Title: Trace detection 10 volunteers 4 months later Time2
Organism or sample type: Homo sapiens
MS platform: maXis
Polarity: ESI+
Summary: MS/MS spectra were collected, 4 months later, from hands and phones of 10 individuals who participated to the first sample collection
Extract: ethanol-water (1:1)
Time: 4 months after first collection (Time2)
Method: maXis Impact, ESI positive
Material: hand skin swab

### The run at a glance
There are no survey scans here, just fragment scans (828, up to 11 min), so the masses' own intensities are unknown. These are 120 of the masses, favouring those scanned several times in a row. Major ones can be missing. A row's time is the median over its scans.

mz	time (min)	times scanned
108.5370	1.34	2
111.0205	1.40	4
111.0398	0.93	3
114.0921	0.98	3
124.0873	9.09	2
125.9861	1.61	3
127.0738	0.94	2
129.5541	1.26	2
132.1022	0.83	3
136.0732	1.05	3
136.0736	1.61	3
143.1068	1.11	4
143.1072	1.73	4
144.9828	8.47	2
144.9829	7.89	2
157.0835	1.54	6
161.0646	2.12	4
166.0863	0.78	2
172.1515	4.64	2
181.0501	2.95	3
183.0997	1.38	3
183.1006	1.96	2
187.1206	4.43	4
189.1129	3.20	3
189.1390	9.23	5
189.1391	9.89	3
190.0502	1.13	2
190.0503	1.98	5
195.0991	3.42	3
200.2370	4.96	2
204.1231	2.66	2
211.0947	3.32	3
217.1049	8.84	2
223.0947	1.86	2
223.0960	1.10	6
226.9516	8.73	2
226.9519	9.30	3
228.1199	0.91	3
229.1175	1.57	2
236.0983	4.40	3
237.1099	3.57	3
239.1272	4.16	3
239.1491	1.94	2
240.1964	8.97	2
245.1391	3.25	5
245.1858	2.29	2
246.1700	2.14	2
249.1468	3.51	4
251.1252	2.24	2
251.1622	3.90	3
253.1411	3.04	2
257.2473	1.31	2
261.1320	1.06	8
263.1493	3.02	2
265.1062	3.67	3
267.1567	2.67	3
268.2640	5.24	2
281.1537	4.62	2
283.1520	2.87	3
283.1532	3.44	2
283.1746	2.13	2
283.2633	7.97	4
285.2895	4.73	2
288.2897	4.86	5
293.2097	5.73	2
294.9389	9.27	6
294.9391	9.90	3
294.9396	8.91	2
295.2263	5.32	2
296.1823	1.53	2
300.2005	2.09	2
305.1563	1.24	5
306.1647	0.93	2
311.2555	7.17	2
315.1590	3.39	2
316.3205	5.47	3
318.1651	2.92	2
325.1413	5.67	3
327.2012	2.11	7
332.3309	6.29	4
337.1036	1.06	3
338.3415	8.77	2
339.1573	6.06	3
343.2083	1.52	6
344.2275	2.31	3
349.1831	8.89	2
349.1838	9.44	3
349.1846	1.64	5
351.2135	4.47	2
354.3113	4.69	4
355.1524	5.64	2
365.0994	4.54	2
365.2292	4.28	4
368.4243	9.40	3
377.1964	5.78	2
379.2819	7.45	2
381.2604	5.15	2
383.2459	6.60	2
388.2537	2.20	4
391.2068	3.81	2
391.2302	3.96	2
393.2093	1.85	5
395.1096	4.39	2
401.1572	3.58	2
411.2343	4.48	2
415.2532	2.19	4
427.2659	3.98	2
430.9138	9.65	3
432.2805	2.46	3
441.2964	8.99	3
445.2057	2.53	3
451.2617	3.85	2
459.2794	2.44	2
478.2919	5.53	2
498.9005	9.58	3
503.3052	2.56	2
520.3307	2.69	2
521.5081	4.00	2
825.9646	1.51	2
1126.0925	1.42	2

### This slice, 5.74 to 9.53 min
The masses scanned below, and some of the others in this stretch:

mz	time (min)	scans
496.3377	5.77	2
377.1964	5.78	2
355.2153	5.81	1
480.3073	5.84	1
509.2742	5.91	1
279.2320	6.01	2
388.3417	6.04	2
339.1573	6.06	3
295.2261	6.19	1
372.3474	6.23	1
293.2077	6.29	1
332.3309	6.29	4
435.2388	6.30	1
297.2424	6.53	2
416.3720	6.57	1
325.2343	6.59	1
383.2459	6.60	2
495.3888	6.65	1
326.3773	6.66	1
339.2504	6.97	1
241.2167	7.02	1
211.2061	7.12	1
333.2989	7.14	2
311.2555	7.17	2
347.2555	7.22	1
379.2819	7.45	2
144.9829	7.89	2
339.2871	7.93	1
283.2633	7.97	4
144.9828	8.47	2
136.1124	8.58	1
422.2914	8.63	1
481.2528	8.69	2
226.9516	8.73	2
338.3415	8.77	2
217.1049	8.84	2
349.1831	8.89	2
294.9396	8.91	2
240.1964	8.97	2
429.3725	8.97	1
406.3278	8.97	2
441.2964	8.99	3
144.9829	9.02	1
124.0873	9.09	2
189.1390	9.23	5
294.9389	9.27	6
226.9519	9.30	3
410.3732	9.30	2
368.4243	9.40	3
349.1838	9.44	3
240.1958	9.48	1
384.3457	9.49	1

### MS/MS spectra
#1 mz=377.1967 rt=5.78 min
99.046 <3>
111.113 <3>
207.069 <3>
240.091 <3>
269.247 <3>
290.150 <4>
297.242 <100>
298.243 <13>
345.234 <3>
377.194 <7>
Likely formula C16H34O6S ([M+Na]+, ion C16H34NaO6S+). Confidence 0.91.
Candidates for C16H34O6S [M+Na]+, with the chance of each: 2-(2-dodecoxyethoxy)ethyl hydrogen sulfate, CCCCCCCCCCCCOCCOCCOS(=O)(=O)O 0.46 | not listed 0.54
Annotated peaks: m/z 297.242 C16H34NaO3+ (loss of SO3) | m/z 377.194 C16H34NaO6S+ (precursor)

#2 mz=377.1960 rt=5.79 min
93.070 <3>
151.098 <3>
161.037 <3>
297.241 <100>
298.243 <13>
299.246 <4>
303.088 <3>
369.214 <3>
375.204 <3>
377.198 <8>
Likely formula C16H34O6S ([M+Na]+, ion C16H34NaO6S+). Confidence 0.93.
Candidates for C16H34O6S [M+Na]+, with the chance of each: 2-(2-dodecoxyethoxy)ethyl hydrogen sulfate, CCCCCCCCCCCCOCCOCCOS(=O)(=O)O 0.46 | not listed 0.54
Annotated peaks: m/z 297.241 C16H34NaO3+ (loss of SO3) | m/z 377.198 C16H34NaO6S+ (precursor)

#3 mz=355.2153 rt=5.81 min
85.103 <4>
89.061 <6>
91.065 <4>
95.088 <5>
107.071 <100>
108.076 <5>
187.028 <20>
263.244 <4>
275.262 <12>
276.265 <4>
Appears at about the same time as scan 1, and together they fit one molecule, C16H34O6S, as [M+Na]+ there and [M+H]+ here. [M+H]+ of C16H34O6S; probably 2-(2-dodecoxyethoxy)ethyl hydrogen sulfate, CCCCCCCCCCCCOCCOCCOS(=O)(=O)O or a near isomer. Confidence 0.71. Likely class: Organic sulfuric acids and derivatives.
Annotated peaks: m/z 89.061 C4H9O2+ | m/z 107.071 C4H11O3+ | m/z 187.028 C4H11O6S+

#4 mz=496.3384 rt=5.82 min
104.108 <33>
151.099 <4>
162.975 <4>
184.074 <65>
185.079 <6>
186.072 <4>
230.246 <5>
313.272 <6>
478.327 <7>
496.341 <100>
Ion formula C24H51NO7P+; adduct and structure open. Confidence 1.00. Likely class: Glycerophospholipids.
Annotated peaks: m/z 104.108 C5H14NO+ | m/z 230.246 C14H32NO+ | m/z 313.272 C19H37O3+ | m/z 478.327 C24H49NO6P+ (loss of H2O) | m/z 496.341 C24H51NO7P+ (precursor)

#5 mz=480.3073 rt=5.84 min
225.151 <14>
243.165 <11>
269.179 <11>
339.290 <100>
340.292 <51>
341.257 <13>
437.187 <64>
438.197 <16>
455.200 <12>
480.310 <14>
Probably LPE 18:1, C23H46NO7P, as [M+H]+. Confidence 0.75.
Annotated peaks: m/z 339.290 C21H39O3+ | m/z 480.310 C23H47NO7P+ (precursor)

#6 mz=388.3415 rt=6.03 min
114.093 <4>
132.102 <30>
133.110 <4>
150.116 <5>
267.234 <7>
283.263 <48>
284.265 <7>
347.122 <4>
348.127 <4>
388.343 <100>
[M+H]+ of C22H45NO4; a weak lead is 2-[bis(2-hydroxyethyl)amino]ethyl hexadecanoate, CCCCCCCCCCCCCCCC(=O)OCCN(CCO)CCO or something close to it. Confidence 0.67. Likely class: Fatty Acyls.
Annotated peaks: m/z 114.093 C6H12NO+ | m/z 132.102 C6H14NO2+ | m/z 283.263 C18H35O2+ | m/z 388.343 C22H46NO4+ (precursor)

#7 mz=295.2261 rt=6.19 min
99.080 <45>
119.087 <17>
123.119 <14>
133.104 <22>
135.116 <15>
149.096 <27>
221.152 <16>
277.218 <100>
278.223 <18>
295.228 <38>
Ion formula C18H31O3+; adduct and structure open. Confidence 0.99.
Annotated peaks: m/z 99.080 C6H11O+ | m/z 119.087 C9H11+ | m/z 123.119 C9H15+ | m/z 135.116 C10H15+ | m/z 149.096 C10H13O+ | m/z 221.152 C14H21O2+ (loss of C4H10O) | m/z 277.218 C18H29O2+ (loss of H2O) | m/z 295.228 C18H31O3+ (precursor)

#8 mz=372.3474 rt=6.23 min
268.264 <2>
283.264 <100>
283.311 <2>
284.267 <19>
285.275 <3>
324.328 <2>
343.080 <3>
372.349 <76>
[M]+ of C22H46NO3; a weak lead is 2-hexadecanoyloxyethyl-(2-hydroxyethyl)-dimethylazanium, CCCCCCCCCCCCCCCC(=O)OCC[N+](C)(C)CCO or something close to it. Confidence 0.59. Likely class: Organonitrogen compounds.
Annotated peaks: m/z 283.264 C18H35O2+ (loss of C4H11NO) | m/z 372.349 C22H46NO3+ (precursor)

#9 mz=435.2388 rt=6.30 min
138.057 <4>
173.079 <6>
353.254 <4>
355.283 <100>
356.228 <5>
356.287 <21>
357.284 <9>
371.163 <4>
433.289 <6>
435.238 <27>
[M+Na]+ of C19H40O7S; probably 2-[2-(2-tridecoxyethoxy)ethoxy]ethyl hydrogen sulfate, CCCCCCCCCCCCCOCCOCCOCCOS(=O)(=O)O or a near isomer. Confidence 0.72.
Annotated peaks: m/z 355.283 C19H40NaO4+ (loss of SO3) | m/z 435.238 C19H40NaO7S+ (precursor)

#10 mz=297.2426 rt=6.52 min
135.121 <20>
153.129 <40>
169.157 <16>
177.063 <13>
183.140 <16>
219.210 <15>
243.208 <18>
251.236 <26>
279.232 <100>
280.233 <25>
Ion formula C18H33O3+; adduct and structure open. Confidence 0.97.
Annotated peaks: m/z 153.129 C10H17O+ | m/z 169.157 C11H21O+ | m/z 219.210 C16H27+ (loss of C2H6O3) | m/z 243.208 C18H27+ (loss of 3 H2O) | m/z 251.236 C17H31O+ (loss of CH2O2) | m/z 279.232 C18H31O2+ (loss of H2O)

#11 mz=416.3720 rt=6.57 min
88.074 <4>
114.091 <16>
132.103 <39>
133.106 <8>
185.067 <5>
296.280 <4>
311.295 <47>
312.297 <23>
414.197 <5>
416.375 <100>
Best ion formula, uncertain: C24H50NO4+. This scan alone may not settle the call. Confidence 0.64.
Annotated peaks: m/z 88.074 C4H10NO+ | m/z 114.091 C6H12NO+ | m/z 132.103 C6H14NO2+ | m/z 311.295 C20H39O2+ | m/z 416.375 C24H50NO4+ (precursor)

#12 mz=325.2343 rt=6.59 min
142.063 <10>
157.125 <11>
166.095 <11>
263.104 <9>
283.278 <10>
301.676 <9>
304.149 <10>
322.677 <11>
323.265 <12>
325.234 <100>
Best ion formula, uncertain: C17H34NaO4+. This ion alone may not settle the call.

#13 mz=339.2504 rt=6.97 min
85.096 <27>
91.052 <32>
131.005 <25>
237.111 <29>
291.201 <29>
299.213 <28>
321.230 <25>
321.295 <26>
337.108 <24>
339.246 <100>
Best ion formula, uncertain: C18H36NaO4+. This ion alone may not settle the call. Some main peaks are unassigned, so the spectrum may be mixed.

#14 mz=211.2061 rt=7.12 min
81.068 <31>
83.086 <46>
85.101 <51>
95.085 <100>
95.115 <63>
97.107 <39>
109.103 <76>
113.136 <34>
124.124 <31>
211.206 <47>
Best ion formula, uncertain: C14H27O+. Some main peaks are unassigned, so the spectrum may be mixed.

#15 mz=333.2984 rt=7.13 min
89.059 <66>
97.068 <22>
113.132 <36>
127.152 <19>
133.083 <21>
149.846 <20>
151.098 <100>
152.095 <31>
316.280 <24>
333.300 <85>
Best ion formula, uncertain: C19H41O4+. This scan alone may not settle the call.

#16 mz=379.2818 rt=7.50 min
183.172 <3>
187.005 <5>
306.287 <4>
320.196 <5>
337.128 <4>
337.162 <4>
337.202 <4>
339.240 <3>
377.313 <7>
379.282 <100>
Ion formula C21H40NaO4+; adduct and structure open. This ion alone may not settle the call.

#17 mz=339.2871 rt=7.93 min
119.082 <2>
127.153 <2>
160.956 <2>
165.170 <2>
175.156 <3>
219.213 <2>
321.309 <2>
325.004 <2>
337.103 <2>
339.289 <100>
Ion formula C19H40NaO3+; adduct and structure open. This ion alone may not settle the call.

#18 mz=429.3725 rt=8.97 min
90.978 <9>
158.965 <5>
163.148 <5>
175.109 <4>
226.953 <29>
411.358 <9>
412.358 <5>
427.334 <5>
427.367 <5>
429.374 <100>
Best ion formula, uncertain: C29H49O2+.

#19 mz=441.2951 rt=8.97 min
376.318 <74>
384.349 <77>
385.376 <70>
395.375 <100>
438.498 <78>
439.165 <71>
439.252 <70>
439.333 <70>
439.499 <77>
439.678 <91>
Best ion formula, uncertain: C26H42NaO4+. This ion alone may not settle the call. Some main peaks are unassigned, so the spectrum may be mixed.

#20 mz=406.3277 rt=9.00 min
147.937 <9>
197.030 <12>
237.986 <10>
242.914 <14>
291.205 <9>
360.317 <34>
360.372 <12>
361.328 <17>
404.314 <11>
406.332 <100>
Best ion formula, uncertain: C23H45NNaO3+. This ion alone may not settle the call.

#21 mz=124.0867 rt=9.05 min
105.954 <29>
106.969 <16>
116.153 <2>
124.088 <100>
Best ion formula, uncertain: C6H10N3+.

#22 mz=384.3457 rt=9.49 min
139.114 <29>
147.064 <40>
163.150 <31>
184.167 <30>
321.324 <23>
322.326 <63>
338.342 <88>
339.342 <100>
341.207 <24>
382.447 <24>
Best ion formula, uncertain: C23H46NO3+. This scan alone may not settle the call. Some main peaks are unassigned, so the spectrum may be mixed.

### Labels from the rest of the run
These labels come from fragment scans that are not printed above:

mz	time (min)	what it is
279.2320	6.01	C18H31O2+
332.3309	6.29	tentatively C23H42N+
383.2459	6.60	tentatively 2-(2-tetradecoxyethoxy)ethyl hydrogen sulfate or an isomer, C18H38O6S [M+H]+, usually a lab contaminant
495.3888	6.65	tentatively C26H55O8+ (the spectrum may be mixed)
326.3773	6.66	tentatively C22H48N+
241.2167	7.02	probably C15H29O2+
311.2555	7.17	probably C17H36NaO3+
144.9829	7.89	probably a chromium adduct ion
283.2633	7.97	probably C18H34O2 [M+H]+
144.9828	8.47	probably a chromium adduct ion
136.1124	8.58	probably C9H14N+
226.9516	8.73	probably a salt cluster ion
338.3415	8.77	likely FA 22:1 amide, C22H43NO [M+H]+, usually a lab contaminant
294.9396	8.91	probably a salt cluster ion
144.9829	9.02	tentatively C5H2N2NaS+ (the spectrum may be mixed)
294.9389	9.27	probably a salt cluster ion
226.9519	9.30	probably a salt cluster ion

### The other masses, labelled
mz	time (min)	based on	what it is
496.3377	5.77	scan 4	C24H51NO7P+
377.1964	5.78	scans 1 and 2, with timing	probably [M+Na]+ of the molecule that gives 355.2153 (likely 2-(2-dodecoxyethoxy)ethyl hydrogen sulfate or an isomer), usually a lab contaminant
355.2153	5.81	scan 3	likely 2-(2-dodecoxyethoxy)ethyl hydrogen sulfate or an isomer, C16H34O6S [M+H]+, usually a lab contaminant
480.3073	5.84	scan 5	likely LPE 18:1, C23H46NO7P [M+H]+
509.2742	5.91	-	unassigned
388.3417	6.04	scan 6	tentatively 2-[bis(2-hydroxyethyl)amino]ethyl hexadecanoate or an isomer, C22H45NO4 [M+H]+, usually a lab contaminant
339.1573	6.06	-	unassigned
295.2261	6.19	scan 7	C18H31O3+
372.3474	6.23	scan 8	tentatively 2-hexadecanoyloxyethyl-(2-hydroxyethyl)-dimethylazanium or an isomer, C22H46NO3 [M]+
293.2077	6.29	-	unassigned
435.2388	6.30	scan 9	likely 2-[2-(2-tridecoxyethoxy)ethoxy]ethyl hydrogen sulfate or an isomer, C19H40O7S [M+Na]+, usually a lab contaminant
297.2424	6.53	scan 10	C18H33O3+
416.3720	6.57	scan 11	tentatively C24H50NO4+
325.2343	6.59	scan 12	tentatively C17H34NaO4+
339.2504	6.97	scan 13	tentatively C18H36NaO4+ (the spectrum may be mixed)
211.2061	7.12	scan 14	tentatively C14H27O+ (the spectrum may be mixed)
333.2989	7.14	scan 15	tentatively C19H41O4+
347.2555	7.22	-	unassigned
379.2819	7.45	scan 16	probably C21H40NaO4+
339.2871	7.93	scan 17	probably C19H40NaO3+
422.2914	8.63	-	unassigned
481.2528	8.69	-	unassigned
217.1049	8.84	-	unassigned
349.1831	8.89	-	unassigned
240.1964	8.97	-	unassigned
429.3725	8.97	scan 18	tentatively C29H49O2+
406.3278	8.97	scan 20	tentatively C23H45NNaO3+
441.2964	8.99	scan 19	tentatively C26H42NaO4+ (the spectrum may be mixed)
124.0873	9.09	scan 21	tentatively C6H10N3+
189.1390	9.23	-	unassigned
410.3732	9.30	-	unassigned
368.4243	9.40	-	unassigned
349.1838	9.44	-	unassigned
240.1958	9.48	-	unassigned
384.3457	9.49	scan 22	tentatively C23H46NO3+ (the spectrum may be mixed)

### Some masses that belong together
- At 5.81 min, 2 masses probably come from one molecule, likely 2-(2-dodecoxyethoxy)ethyl hydrogen sulfate or an isomer (C16H34O6S), usually a lab contaminant: 355.2153 [M+H]+ and 377.1964 [M+Na]+.